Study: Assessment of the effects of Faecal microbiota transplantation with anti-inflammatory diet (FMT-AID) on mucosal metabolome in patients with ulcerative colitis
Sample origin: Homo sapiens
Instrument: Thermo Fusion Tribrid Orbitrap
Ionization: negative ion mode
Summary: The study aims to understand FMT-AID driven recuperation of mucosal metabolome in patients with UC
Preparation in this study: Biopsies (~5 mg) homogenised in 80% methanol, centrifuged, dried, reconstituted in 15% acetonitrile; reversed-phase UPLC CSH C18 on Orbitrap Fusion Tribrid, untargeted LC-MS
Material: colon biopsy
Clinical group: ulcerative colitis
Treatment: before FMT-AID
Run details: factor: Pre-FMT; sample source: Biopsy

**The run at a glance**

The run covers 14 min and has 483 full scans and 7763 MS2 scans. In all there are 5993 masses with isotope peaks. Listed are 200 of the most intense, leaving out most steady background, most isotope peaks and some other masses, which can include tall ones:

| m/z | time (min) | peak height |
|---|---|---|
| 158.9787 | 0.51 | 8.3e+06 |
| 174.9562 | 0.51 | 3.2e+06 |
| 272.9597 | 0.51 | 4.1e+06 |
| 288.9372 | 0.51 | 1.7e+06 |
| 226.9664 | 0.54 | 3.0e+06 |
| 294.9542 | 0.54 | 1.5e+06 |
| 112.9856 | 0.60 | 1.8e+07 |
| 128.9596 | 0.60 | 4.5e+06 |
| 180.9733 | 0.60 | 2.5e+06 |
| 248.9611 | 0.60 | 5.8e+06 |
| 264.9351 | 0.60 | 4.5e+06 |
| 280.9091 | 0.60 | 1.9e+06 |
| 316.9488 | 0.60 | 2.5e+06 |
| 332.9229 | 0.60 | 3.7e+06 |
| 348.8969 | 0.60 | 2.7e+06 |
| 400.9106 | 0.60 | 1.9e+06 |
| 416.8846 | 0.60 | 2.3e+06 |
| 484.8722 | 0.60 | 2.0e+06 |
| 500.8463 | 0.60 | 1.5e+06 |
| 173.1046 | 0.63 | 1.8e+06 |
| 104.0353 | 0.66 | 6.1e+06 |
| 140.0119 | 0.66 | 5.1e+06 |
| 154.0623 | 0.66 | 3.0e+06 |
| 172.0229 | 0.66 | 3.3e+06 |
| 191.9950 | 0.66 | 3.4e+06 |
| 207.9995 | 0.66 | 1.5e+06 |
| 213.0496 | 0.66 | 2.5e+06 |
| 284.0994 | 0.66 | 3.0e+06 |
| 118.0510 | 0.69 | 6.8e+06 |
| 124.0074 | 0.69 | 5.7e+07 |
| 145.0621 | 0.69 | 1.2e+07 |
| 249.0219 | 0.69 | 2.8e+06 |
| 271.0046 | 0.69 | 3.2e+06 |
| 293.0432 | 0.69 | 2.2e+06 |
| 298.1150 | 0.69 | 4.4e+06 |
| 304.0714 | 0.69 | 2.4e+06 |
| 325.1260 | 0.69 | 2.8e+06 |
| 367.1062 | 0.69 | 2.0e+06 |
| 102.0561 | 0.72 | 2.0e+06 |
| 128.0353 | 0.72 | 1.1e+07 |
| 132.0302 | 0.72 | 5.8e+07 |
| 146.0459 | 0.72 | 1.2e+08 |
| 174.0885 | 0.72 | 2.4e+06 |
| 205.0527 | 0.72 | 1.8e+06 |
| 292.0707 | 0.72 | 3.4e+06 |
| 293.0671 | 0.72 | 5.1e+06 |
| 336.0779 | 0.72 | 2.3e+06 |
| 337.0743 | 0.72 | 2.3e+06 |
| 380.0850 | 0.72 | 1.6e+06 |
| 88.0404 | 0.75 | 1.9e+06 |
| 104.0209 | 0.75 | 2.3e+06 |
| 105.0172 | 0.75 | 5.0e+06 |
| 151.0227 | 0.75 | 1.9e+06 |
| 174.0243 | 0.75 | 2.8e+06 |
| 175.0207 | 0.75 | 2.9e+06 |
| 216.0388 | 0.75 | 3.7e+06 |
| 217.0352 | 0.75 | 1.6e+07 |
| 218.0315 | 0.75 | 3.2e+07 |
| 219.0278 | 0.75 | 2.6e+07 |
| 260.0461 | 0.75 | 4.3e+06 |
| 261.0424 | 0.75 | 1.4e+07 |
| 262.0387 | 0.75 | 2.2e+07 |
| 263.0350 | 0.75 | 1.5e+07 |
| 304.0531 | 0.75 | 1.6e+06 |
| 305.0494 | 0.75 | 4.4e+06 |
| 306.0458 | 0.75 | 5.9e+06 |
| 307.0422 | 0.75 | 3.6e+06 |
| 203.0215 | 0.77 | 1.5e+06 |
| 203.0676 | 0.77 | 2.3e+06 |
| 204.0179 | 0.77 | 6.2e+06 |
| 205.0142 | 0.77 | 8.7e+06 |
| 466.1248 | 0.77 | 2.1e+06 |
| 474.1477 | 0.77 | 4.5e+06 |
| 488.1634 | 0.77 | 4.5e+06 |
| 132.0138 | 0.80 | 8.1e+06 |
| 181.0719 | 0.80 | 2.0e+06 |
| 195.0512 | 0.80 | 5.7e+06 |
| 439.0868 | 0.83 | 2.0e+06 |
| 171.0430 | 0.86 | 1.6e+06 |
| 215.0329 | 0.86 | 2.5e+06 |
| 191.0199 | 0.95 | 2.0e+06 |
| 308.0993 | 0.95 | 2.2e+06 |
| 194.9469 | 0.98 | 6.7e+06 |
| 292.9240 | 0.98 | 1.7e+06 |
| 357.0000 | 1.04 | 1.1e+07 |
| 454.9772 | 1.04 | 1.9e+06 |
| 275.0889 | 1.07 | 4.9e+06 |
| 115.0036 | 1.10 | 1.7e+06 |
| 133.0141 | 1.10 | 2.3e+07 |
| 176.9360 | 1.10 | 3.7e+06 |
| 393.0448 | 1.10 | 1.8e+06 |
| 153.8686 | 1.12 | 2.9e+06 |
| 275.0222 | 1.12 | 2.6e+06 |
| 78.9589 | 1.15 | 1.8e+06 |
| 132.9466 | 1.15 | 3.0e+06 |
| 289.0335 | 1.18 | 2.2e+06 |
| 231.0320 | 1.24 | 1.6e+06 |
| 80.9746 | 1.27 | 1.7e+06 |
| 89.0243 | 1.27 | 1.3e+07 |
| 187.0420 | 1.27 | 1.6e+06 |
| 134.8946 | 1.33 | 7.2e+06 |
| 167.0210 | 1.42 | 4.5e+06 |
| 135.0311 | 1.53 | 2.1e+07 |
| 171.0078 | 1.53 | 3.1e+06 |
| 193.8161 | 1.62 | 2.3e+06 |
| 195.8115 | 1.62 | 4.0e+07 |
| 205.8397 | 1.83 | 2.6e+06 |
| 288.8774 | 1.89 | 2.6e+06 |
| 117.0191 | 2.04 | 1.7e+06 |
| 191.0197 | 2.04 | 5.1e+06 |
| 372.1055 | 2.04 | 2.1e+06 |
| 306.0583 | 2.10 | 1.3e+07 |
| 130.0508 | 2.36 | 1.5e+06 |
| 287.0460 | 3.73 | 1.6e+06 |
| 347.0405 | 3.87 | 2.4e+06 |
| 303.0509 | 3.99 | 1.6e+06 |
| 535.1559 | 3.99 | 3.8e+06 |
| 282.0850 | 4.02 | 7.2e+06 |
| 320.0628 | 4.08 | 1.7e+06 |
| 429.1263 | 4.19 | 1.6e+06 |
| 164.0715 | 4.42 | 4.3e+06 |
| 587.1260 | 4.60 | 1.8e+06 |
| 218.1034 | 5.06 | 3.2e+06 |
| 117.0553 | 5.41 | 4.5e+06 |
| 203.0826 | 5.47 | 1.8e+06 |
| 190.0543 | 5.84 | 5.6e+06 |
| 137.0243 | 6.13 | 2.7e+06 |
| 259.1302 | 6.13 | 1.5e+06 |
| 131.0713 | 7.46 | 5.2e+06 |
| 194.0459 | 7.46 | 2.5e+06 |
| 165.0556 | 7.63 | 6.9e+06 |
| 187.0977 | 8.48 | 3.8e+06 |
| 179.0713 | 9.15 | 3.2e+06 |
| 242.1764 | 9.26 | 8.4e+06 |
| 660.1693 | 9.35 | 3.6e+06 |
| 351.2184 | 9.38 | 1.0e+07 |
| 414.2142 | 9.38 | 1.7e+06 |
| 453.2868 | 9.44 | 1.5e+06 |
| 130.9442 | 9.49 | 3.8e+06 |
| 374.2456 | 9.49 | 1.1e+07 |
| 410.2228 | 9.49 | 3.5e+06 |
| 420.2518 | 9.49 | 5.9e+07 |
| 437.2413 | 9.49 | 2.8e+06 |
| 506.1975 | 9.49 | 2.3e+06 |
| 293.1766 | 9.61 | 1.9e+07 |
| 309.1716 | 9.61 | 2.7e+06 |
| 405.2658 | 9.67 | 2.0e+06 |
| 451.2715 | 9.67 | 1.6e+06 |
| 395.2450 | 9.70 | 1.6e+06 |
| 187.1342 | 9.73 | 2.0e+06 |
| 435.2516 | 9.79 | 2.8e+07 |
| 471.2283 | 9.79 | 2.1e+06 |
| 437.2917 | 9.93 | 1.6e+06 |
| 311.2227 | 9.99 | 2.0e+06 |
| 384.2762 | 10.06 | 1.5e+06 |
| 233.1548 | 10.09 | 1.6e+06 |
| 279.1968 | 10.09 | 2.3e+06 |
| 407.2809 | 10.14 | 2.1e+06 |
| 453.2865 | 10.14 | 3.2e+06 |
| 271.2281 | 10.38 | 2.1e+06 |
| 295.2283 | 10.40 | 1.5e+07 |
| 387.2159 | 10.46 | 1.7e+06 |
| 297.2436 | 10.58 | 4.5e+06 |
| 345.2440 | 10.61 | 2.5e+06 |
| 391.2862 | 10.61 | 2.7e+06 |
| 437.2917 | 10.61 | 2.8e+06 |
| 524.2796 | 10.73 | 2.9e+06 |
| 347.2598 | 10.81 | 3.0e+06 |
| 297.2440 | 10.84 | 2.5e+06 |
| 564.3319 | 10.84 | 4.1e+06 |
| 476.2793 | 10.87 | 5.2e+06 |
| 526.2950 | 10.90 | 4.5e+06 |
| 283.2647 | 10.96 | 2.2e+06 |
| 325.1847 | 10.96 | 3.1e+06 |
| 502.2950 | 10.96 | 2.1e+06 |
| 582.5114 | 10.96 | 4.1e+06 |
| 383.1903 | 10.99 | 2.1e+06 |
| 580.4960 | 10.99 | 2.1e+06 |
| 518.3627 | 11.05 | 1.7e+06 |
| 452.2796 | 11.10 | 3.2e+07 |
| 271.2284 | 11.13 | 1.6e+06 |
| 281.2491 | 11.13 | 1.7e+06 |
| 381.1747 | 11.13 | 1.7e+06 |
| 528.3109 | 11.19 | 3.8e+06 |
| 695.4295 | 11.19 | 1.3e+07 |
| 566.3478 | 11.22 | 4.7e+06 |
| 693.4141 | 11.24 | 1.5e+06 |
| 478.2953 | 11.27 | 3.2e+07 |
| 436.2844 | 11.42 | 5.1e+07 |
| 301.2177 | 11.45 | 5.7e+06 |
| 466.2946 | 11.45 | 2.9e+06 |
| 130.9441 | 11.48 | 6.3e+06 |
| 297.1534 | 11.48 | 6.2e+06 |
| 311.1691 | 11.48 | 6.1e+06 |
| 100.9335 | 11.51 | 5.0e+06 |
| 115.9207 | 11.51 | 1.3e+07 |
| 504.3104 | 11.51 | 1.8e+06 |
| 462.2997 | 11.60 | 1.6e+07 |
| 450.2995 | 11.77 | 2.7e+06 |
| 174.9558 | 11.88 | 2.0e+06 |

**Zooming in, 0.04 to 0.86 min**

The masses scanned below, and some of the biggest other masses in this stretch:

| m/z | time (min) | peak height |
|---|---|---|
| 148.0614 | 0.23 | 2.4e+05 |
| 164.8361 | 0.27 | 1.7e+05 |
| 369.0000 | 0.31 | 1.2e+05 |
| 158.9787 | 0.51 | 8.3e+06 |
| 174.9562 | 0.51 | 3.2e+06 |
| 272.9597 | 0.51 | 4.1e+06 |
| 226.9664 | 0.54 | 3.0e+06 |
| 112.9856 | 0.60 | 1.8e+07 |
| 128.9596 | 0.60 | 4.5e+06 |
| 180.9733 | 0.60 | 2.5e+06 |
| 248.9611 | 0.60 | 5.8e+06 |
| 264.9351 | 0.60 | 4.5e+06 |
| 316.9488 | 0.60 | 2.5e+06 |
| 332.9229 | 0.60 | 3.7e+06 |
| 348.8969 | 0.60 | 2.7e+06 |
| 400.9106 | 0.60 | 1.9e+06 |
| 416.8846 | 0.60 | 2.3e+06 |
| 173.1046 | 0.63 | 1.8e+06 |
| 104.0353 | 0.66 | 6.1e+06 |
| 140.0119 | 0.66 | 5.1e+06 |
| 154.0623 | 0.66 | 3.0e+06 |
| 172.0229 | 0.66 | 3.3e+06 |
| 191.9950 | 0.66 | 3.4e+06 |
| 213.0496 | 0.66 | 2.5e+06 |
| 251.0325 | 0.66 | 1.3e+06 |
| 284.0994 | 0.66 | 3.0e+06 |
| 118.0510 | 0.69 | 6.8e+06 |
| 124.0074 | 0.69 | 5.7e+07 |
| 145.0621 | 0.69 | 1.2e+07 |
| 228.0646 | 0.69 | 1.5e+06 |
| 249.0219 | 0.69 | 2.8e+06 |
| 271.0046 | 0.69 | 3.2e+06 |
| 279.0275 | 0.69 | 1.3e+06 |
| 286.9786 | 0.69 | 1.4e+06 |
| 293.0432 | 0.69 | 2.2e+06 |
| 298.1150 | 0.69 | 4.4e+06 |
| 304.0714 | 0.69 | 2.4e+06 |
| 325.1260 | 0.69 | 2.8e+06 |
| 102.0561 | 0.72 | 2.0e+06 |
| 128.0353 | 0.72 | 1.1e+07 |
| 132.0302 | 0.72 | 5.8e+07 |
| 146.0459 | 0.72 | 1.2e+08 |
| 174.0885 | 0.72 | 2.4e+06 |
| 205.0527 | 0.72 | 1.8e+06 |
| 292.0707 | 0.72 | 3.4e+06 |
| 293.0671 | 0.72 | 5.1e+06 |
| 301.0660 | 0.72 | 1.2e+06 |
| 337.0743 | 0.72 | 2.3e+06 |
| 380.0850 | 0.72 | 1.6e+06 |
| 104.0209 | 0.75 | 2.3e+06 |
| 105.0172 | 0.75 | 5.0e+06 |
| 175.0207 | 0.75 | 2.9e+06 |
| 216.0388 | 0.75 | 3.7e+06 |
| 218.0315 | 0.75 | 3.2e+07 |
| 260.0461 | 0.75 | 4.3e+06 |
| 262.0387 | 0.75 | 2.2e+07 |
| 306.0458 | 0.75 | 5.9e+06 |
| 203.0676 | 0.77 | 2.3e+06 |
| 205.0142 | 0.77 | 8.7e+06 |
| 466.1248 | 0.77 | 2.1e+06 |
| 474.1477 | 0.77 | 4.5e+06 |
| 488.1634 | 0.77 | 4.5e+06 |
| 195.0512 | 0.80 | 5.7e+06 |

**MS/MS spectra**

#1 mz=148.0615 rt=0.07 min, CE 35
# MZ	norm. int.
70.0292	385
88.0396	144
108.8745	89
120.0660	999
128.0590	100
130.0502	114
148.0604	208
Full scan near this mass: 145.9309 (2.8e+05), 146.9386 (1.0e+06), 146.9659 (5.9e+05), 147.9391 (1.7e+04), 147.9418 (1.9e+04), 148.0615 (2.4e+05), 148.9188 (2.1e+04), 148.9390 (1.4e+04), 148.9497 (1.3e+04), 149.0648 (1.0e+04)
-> Ion formula probably C5H10NO4-.
Annotated peaks: m/z 148.0604 C5H10NO4- precursor; m/z 130.0502 C5H8NO3-; m/z 120.0660 C4H10NO3-; m/z 88.0396 C3H6NO2-; m/z 70.0292 C3H4NO-

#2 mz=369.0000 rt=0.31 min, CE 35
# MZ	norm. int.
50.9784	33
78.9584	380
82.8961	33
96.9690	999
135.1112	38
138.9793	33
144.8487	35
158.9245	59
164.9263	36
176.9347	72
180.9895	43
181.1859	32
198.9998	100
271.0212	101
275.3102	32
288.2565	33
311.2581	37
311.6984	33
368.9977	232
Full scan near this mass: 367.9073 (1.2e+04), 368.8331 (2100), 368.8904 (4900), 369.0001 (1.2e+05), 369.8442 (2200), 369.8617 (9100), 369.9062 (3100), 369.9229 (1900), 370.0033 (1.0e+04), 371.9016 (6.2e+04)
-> C7H15O13P2-; most likely C7H16O13P2 as [M-H]-. No structure assigned. Likely class: Organooxygen compounds.
Chance of each structure for C7H16O13P2 [M-H]-: sedoheptulose 1,7-bisphosphate, O=C(COP(=O)(O)O)C(O)C(O)C(O)C(O)COP(=O)(O)O 0.15; O=P(O)(O)OCC1OC(O)(COP(=O)(O)O)C(O)C(O)C1O (in silico) 0.09; O=C(CO)C(O)C(O)C(O)C(O)COP(=O)(O)OP(=O)(O)O 0.06; glycero-manno-heptose 1,7-bisphosphate, O=P(O)(O)OCC(O)C1OC(OP(=O)(O)O)C(O)C(O)C1O 0.04; none of these 0.66
Annotated peaks: m/z 368.9977 C7H15O13P2- precursor; m/z 271.0212 C7H12O9P-; m/z 198.9998 C4H8O7P-; m/z 180.9895 C4H6O6P-; m/z 96.9690 H2O4P-; m/z 78.9584 O3P-

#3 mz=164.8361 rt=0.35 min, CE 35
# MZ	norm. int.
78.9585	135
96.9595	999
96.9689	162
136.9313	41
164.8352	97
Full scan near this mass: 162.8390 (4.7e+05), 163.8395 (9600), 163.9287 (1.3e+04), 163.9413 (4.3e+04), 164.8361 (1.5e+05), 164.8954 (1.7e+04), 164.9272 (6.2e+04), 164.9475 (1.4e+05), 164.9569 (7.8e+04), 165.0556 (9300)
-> Likely inorganic or metal-containing ion. The spectrum may be mixed.

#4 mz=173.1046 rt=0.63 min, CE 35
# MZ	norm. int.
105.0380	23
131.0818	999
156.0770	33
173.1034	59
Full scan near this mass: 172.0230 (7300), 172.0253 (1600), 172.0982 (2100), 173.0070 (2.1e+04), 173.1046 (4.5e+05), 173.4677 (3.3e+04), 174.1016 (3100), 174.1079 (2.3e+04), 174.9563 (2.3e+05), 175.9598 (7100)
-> Composition C6H13N4O2-; not identified further. Likely class: Carboxylic acids and derivatives.
Annotated peaks: m/z 173.1034 C6H13N4O2- precursor; m/z 131.0818 C5H11N2O2-

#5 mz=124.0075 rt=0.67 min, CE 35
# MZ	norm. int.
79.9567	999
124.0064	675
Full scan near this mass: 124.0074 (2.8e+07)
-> [M-H]- of C2H7NO3S: Taurine, NCCS(=O)(=O)O. Likely class: Organic sulfonic acids and derivatives.
Chance of each structure for C2H7NO3S [M-H]-: Taurine, NCCS(=O)(=O)O 0.97; none of these 0.03

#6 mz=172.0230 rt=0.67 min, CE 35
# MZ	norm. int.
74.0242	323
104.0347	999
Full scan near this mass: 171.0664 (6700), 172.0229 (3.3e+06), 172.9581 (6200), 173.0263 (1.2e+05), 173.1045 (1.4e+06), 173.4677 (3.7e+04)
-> Likely SERINE, NC(CO)C(=O)O (C3H7NO3, [M-H+HCOONa]-). Likely class: Carboxylic acids and derivatives. This ion alone may not settle the call.
Annotated peaks: m/z 104.0347 C3H6NO3-; m/z 74.0242 C2H4NO2- glycinate

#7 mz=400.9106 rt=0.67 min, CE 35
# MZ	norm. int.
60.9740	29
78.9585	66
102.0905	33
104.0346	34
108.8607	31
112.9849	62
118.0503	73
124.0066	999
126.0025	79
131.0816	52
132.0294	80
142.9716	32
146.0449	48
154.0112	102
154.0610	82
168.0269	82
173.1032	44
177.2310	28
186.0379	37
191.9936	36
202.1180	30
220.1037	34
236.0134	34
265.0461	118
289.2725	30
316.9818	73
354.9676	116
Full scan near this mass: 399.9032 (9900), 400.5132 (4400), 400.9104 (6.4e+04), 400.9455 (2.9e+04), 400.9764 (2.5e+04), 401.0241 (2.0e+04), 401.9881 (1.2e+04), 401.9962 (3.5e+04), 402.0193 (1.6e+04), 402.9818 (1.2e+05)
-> Probably not a sample metabolite as such: salt cluster ion, C6O6F9NaK-. A better scan would help confirm this. The spectrum may be mixed.

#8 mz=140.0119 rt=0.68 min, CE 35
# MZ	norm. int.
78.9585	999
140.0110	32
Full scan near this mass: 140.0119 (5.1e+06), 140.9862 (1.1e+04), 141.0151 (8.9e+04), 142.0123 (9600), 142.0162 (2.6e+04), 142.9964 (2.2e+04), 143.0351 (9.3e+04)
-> Comes out with scan 6, and together they fit one molecule, C3H7NO3, as [M-H+HCOONa]- there and [M+Cl]- here. Without that clue: Ion formula probably C2H7NO4P-. May be an in-source fragment.
Annotated peaks: m/z 140.0110 C2H7NO4P- precursor; m/z 78.9585 O3P-

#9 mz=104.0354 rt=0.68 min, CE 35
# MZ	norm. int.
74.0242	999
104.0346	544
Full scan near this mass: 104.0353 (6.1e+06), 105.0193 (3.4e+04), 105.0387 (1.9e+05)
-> Elutes with scan 6, and the two masses fit one molecule, C3H7NO3, as [M-H+HCOONa]- there and [M-H]- here. [M-H]- of C3H7NO3: SERINE, NC(CO)C(=O)O. Likely class: Carboxylic acids and derivatives.
Chance of each structure for C3H7NO3 [M-H]-: SERINE, NC(CO)C(=O)O 0.91; none of these 0.09
Annotated peaks: m/z 104.0346 C3H6NO3- precursor; m/z 74.0242 C2H4NO2- glycinate

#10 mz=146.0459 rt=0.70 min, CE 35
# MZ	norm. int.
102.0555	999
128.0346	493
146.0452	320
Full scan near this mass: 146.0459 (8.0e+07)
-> [M-H]- of C5H9NO4: glutamic acid, NC(CCC(=O)O)C(=O)O. Likely class: Carboxylic acids and derivatives.
Chance of each structure for C5H9NO4 [M-H]-: glutamic acid, NC(CCC(=O)O)C(=O)O 0.96; none of these 0.04
Annotated peaks: m/z 146.0452 C5H8NO4- precursor; m/z 128.0346 C5H6NO3-; m/z 102.0555 C4H8NO2-

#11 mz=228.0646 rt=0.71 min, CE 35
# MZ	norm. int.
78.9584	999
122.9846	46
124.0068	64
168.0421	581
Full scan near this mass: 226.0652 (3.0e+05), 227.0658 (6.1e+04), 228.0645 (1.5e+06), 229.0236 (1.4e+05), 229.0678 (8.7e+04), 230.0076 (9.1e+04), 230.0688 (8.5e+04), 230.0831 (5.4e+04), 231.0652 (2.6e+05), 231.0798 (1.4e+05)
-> Composition C6H15NO6P-; not identified further.
Annotated peaks: m/z 168.0421 C4H11NO4P-; m/z 122.9846 C2H4O4P-; m/z 78.9584 O3P-

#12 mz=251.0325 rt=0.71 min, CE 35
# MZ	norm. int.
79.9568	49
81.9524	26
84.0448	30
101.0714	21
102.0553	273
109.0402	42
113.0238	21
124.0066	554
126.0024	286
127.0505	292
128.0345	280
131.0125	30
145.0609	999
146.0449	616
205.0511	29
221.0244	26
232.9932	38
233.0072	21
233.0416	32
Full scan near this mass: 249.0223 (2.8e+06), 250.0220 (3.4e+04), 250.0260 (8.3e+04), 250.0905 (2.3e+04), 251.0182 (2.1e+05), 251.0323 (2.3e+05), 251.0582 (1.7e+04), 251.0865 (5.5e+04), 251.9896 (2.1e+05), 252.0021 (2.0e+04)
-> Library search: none. Formula: undetermined. The spectrum may be mixed.

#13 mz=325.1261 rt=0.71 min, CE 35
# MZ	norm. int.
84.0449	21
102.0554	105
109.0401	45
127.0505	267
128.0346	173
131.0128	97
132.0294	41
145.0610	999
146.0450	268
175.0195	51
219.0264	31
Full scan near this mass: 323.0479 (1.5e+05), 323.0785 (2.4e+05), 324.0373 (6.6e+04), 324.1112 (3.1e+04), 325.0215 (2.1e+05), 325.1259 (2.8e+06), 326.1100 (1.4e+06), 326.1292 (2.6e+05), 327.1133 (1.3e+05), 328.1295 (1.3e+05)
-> The ion is best explained as C11H21N2O9-.
Annotated peaks: m/z 146.0450 C5H8NO4-; m/z 145.0610 C5H9N2O3-; m/z 132.0294 C4H6NO4-; m/z 128.0346 C5H6NO3-; m/z 127.0505 C5H7N2O2-; m/z 109.0401 C5H5N2O-; m/z 102.0554 C4H8NO2-

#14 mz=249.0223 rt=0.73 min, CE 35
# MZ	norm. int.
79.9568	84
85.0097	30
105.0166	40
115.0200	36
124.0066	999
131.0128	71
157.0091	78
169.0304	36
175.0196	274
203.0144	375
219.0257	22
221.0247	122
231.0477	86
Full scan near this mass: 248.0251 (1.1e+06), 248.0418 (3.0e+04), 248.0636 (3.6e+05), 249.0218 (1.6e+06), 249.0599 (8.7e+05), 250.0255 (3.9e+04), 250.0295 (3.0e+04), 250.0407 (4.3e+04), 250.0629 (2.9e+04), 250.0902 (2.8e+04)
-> Elutes with scan 5, and together they fit one molecule, C2H7NO3S, as [M-H]- there and [2M-H]- here. So this ion is probably C4H13N2O6S2-.
Annotated peaks: m/z 124.0066 C2H6NO3S-

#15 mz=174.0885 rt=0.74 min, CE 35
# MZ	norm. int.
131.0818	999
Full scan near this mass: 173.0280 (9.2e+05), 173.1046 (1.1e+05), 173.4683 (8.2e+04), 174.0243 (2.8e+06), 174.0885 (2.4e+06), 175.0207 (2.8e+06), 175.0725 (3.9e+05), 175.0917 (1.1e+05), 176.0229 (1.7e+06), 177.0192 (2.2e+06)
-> Tentatively Citrulline, NC(=O)NCCCC(N)C(=O)O (C6H13N3O3, [M-H]-). Likely class: Carboxylic acids and derivatives. A better scan would help confirm this. The spectrum may be mixed.
Chance of each structure for C6H13N3O3 [M-H]-: Citrulline, NC(=O)NCCCC(N)C(=O)O 0.70; none of these 0.30
Annotated peaks: m/z 131.0818 C5H11N2O2-

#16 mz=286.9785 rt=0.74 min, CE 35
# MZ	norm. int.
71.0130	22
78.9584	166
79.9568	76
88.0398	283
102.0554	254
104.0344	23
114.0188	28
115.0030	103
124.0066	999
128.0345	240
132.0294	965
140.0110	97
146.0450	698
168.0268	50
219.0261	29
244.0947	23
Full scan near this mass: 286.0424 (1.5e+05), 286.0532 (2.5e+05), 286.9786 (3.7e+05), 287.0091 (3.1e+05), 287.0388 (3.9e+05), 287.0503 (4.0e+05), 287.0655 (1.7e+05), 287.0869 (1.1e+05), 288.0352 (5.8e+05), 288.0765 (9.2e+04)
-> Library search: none. Formula: undetermined. The spectrum may be mixed.

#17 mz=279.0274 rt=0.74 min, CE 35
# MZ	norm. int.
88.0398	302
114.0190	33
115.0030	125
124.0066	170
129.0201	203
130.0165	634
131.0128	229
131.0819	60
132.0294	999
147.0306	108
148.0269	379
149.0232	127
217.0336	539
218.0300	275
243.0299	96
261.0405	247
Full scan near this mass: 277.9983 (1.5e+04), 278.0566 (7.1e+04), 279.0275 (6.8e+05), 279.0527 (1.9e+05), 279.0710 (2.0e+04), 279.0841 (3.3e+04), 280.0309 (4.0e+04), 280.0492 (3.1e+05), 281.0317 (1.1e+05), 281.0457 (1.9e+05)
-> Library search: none. Formula: undetermined.

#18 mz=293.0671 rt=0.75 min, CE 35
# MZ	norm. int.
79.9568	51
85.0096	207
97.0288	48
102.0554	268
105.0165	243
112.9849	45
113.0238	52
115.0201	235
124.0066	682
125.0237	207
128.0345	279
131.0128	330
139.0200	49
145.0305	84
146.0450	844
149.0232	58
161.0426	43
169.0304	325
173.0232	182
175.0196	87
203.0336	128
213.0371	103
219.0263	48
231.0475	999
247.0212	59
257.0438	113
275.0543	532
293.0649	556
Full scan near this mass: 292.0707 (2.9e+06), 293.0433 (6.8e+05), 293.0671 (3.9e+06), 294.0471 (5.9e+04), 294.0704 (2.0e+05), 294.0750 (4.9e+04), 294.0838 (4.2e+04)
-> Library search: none. Formula: undetermined. Precursor loses H2O to 275.0543, 2 H2O to 257.0438, C6H10O5 to 131.0128.

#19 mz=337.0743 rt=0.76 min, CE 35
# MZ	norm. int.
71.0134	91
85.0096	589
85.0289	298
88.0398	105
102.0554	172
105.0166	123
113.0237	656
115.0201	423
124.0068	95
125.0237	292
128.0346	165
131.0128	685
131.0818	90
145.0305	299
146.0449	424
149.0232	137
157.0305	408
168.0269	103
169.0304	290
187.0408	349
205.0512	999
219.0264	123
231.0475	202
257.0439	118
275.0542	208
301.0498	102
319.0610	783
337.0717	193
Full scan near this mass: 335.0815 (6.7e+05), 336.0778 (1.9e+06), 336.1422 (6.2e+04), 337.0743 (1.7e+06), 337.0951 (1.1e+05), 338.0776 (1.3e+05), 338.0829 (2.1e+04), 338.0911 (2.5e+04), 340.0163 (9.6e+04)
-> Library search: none. Formula: undetermined. Precursor loses H2O to 319.0610, 2 H2O to 301.0498.

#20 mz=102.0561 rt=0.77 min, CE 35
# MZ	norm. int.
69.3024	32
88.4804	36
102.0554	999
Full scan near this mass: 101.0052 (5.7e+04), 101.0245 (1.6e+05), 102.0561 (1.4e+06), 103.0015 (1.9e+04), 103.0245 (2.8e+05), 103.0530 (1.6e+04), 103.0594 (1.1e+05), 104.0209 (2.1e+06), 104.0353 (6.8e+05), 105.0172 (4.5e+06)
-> Appears at about the same time as scan 10, whose fragments include this mass, so it may be a piece broken off in the ion source. Without that clue: Composition C4H8NO2-; not identified further. A better scan would help confirm this.

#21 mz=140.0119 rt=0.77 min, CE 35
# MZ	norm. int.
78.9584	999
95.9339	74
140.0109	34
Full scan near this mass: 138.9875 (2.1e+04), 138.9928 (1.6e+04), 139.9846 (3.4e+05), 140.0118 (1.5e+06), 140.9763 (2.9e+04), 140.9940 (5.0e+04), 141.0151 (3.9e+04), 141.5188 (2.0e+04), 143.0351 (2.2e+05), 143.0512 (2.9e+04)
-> Elutes with scan 6, and the two masses fit one molecule, C3H7NO3, as [M-H+HCOONa]- there and [M+Cl]- here. Without that clue: Likely Ethanolamine phosphate, NCCOP(=O)(O)O (C2H8NO4P, [M-H]-). Likely class: Organic phosphoric acids and derivatives.
Chance of each structure for C2H8NO4P [M-H]-: Ethanolamine phosphate, NCCOP(=O)(O)O 0.89; none of these 0.11
Annotated peaks: m/z 140.0109 C2H7NO4P- precursor; m/z 78.9584 O3P- metaphosphate

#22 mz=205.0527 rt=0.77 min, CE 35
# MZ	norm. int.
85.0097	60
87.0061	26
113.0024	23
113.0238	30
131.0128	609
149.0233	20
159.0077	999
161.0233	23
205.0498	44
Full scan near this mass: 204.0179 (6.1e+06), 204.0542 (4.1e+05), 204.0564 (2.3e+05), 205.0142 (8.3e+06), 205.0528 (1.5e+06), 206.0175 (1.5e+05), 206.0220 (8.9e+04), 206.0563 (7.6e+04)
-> Ion formula probably C11H9O4-. The spectrum may be mixed.

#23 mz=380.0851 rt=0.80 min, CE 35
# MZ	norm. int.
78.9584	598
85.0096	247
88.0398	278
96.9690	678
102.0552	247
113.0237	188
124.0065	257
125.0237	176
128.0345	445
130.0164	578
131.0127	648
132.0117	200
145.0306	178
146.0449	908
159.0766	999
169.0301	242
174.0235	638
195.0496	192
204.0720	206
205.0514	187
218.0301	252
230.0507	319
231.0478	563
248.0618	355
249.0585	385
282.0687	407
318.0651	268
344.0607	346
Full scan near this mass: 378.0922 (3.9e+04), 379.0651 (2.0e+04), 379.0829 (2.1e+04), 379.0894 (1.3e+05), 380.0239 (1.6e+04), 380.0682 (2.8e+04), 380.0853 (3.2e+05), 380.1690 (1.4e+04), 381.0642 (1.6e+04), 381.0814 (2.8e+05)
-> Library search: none. Formula: undetermined. Precursor loses 2 H2O to 344.0607, C6H10O5 to 218.0301.

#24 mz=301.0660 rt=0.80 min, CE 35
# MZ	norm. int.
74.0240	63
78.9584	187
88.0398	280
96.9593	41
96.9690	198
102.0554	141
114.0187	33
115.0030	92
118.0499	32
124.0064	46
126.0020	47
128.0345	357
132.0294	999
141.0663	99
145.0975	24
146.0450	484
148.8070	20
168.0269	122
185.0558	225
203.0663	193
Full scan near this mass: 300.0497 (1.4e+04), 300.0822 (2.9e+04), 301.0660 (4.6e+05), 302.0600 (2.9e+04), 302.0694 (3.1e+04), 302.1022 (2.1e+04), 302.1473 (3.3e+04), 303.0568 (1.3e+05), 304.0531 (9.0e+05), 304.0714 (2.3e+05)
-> C9H14N2NaO8-; most likely C8H14N2O6 as [M-H+HCOONa]-. No structure assigned. Likely class: Carboxylic acids and derivatives. This ion alone may not settle the call.
Annotated peaks: m/z 203.0663 C7H11N2O5-; m/z 185.0558 C7H9N2O4-; m/z 168.0269 C5H7NNaO4-; m/z 146.0450 C5H8NO4-; m/z 141.0663 C6H9N2O2-; m/z 132.0294 C4H6NO4-; m/z 128.0345 C5H6NO3-; m/z 115.0030 C4H3O4-; m/z 102.0554 C4H8NO2-; m/z 88.0398 C3H6NO2-; m/z 74.0240 C2H4NO2-

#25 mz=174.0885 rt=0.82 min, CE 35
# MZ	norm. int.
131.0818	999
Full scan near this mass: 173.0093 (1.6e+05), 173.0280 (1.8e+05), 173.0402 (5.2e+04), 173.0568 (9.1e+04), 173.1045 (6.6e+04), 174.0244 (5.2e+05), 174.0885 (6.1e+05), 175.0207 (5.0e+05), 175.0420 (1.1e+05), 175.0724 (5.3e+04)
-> C6H12N3O3-; most likely C6H13N3O3 as [M-H]-. No structure assigned. Likely class: Carboxylic acids and derivatives.
Chance of each structure for C6H13N3O3 [M-H]-: Citrulline, NC(=O)NCCCC(N)C(=O)O 0.34; none of these 0.66
Annotated peaks: m/z 131.0818 C5H11N2O2-

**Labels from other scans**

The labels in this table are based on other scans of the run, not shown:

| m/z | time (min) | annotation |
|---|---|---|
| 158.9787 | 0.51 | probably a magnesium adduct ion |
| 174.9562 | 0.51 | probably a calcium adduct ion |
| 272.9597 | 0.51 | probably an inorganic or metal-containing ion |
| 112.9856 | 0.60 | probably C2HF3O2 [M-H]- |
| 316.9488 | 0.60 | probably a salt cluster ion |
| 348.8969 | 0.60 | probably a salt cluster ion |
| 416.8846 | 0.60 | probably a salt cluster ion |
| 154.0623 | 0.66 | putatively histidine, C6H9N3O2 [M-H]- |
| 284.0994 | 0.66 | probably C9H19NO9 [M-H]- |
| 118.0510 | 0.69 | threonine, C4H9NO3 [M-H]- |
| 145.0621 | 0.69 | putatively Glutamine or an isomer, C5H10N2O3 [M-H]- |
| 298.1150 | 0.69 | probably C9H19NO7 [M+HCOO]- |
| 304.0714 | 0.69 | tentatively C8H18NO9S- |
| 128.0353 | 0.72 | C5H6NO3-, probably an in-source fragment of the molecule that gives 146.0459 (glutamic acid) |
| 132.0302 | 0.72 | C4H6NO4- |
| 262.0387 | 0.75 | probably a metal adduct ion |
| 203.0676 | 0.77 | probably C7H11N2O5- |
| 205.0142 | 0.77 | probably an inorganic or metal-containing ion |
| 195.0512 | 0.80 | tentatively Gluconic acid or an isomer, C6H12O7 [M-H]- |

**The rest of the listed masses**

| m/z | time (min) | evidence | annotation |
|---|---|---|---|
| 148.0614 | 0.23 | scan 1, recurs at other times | tentatively C5H10NO4- (perhaps background, or a peak's tail) |
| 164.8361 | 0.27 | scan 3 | probably an inorganic or metal-containing ion |
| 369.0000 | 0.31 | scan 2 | probably C7H16O13P2 [M-H]- |
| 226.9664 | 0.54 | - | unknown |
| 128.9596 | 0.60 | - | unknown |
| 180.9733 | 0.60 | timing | probably [M-H+HCOONa]- of the molecule that gives 112.9856 (C2HF3O2) |
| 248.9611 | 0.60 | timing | probably [2M+Na-2H]- of the molecule that gives 112.9856 (C2HF3O2) |
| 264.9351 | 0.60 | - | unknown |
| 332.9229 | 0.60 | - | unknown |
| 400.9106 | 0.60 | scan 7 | probably a salt cluster ion |
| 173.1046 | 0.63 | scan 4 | C6H13N4O2- |
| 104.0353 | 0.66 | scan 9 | SERINE, C3H7NO3 [M-H]- |
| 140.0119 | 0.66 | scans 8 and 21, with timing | likely Ethanolamine phosphate, C2H8NO4P [M-H]-, though it may just be [M+Cl]- of the molecule that gives 104.0353 (SERINE) |
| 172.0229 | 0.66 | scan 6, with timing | probably [M-H+HCOONa]- of the molecule that gives 104.0353 (SERINE) |
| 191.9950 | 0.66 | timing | probably [M-H+HCOONa]- of the molecule that gives 124.0074 (Taurine) |
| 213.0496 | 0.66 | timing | probably [M-H+HCOONa]- of the molecule that gives 145.0621 (putatively Glutamine or an isomer) |
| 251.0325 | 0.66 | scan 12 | unknown |
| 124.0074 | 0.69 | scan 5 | Taurine, C2H7NO3S [M-H]- |
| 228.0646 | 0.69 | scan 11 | C6H15NO6P- |
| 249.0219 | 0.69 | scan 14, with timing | probably [2M-H]- of the molecule that gives 124.0074 (Taurine) |
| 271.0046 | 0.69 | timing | probably [2M+Na-2H]- of the molecule that gives 124.0074 (Taurine) |
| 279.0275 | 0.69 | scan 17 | unknown |
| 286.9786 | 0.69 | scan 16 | unknown |
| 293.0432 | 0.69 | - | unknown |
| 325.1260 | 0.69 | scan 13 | C11H21N2O9- |
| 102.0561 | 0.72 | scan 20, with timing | C4H8NO2-, probably an in-source fragment of the molecule that gives 146.0459 (glutamic acid) |
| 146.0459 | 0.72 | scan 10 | glutamic acid, C5H9NO4 [M-H]- |
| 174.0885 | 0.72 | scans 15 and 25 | tentatively Citrulline, C6H13N3O3 [M-H]- (the spectrum may be mixed) |
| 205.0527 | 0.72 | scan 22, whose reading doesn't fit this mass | unknown |
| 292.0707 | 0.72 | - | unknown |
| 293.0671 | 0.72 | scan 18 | unknown |
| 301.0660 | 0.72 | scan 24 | probably C8H14N2O6 [M-H+HCOONa]- |
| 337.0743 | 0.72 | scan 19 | unknown |
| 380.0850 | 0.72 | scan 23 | unknown |
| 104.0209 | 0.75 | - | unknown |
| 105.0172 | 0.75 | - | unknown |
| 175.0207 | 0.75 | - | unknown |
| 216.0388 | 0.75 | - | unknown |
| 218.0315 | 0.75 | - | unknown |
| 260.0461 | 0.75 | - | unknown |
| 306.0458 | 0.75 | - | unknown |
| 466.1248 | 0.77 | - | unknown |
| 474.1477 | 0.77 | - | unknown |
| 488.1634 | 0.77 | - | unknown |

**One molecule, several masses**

- At 0.60 min, 3 masses probably come from one molecule, C2HF3O2: 112.9856 [M-H]-, 180.9733 [M-H+HCOONa]- and 248.9611 [2M+Na-2H]-.
- At 0.66 min, 2 masses probably come from one molecule, SERINE (C3H7NO3): 104.0353 [M-H]- and 172.0229 [M-H+HCOONa]-.
- At 0.69 min, 4 masses probably come from one molecule, Taurine (C2H7NO3S): 124.0074 [M-H]-, 191.9950 [M-H+HCOONa]-, 249.0219 [2M-H]- and 271.0046 [2M+Na-2H]-.
- At 0.69 min, 2 masses probably come from one molecule, putatively Glutamine or an isomer (C5H10N2O3): 145.0621 [M-H]- and 213.0496 [M-H+HCOONa]-.
- At 0.72 min, 3 masses probably come from one molecule, glutamic acid (C5H9NO4): 146.0459 [M-H]-, 102.0561 fragment and 128.0353 fragment.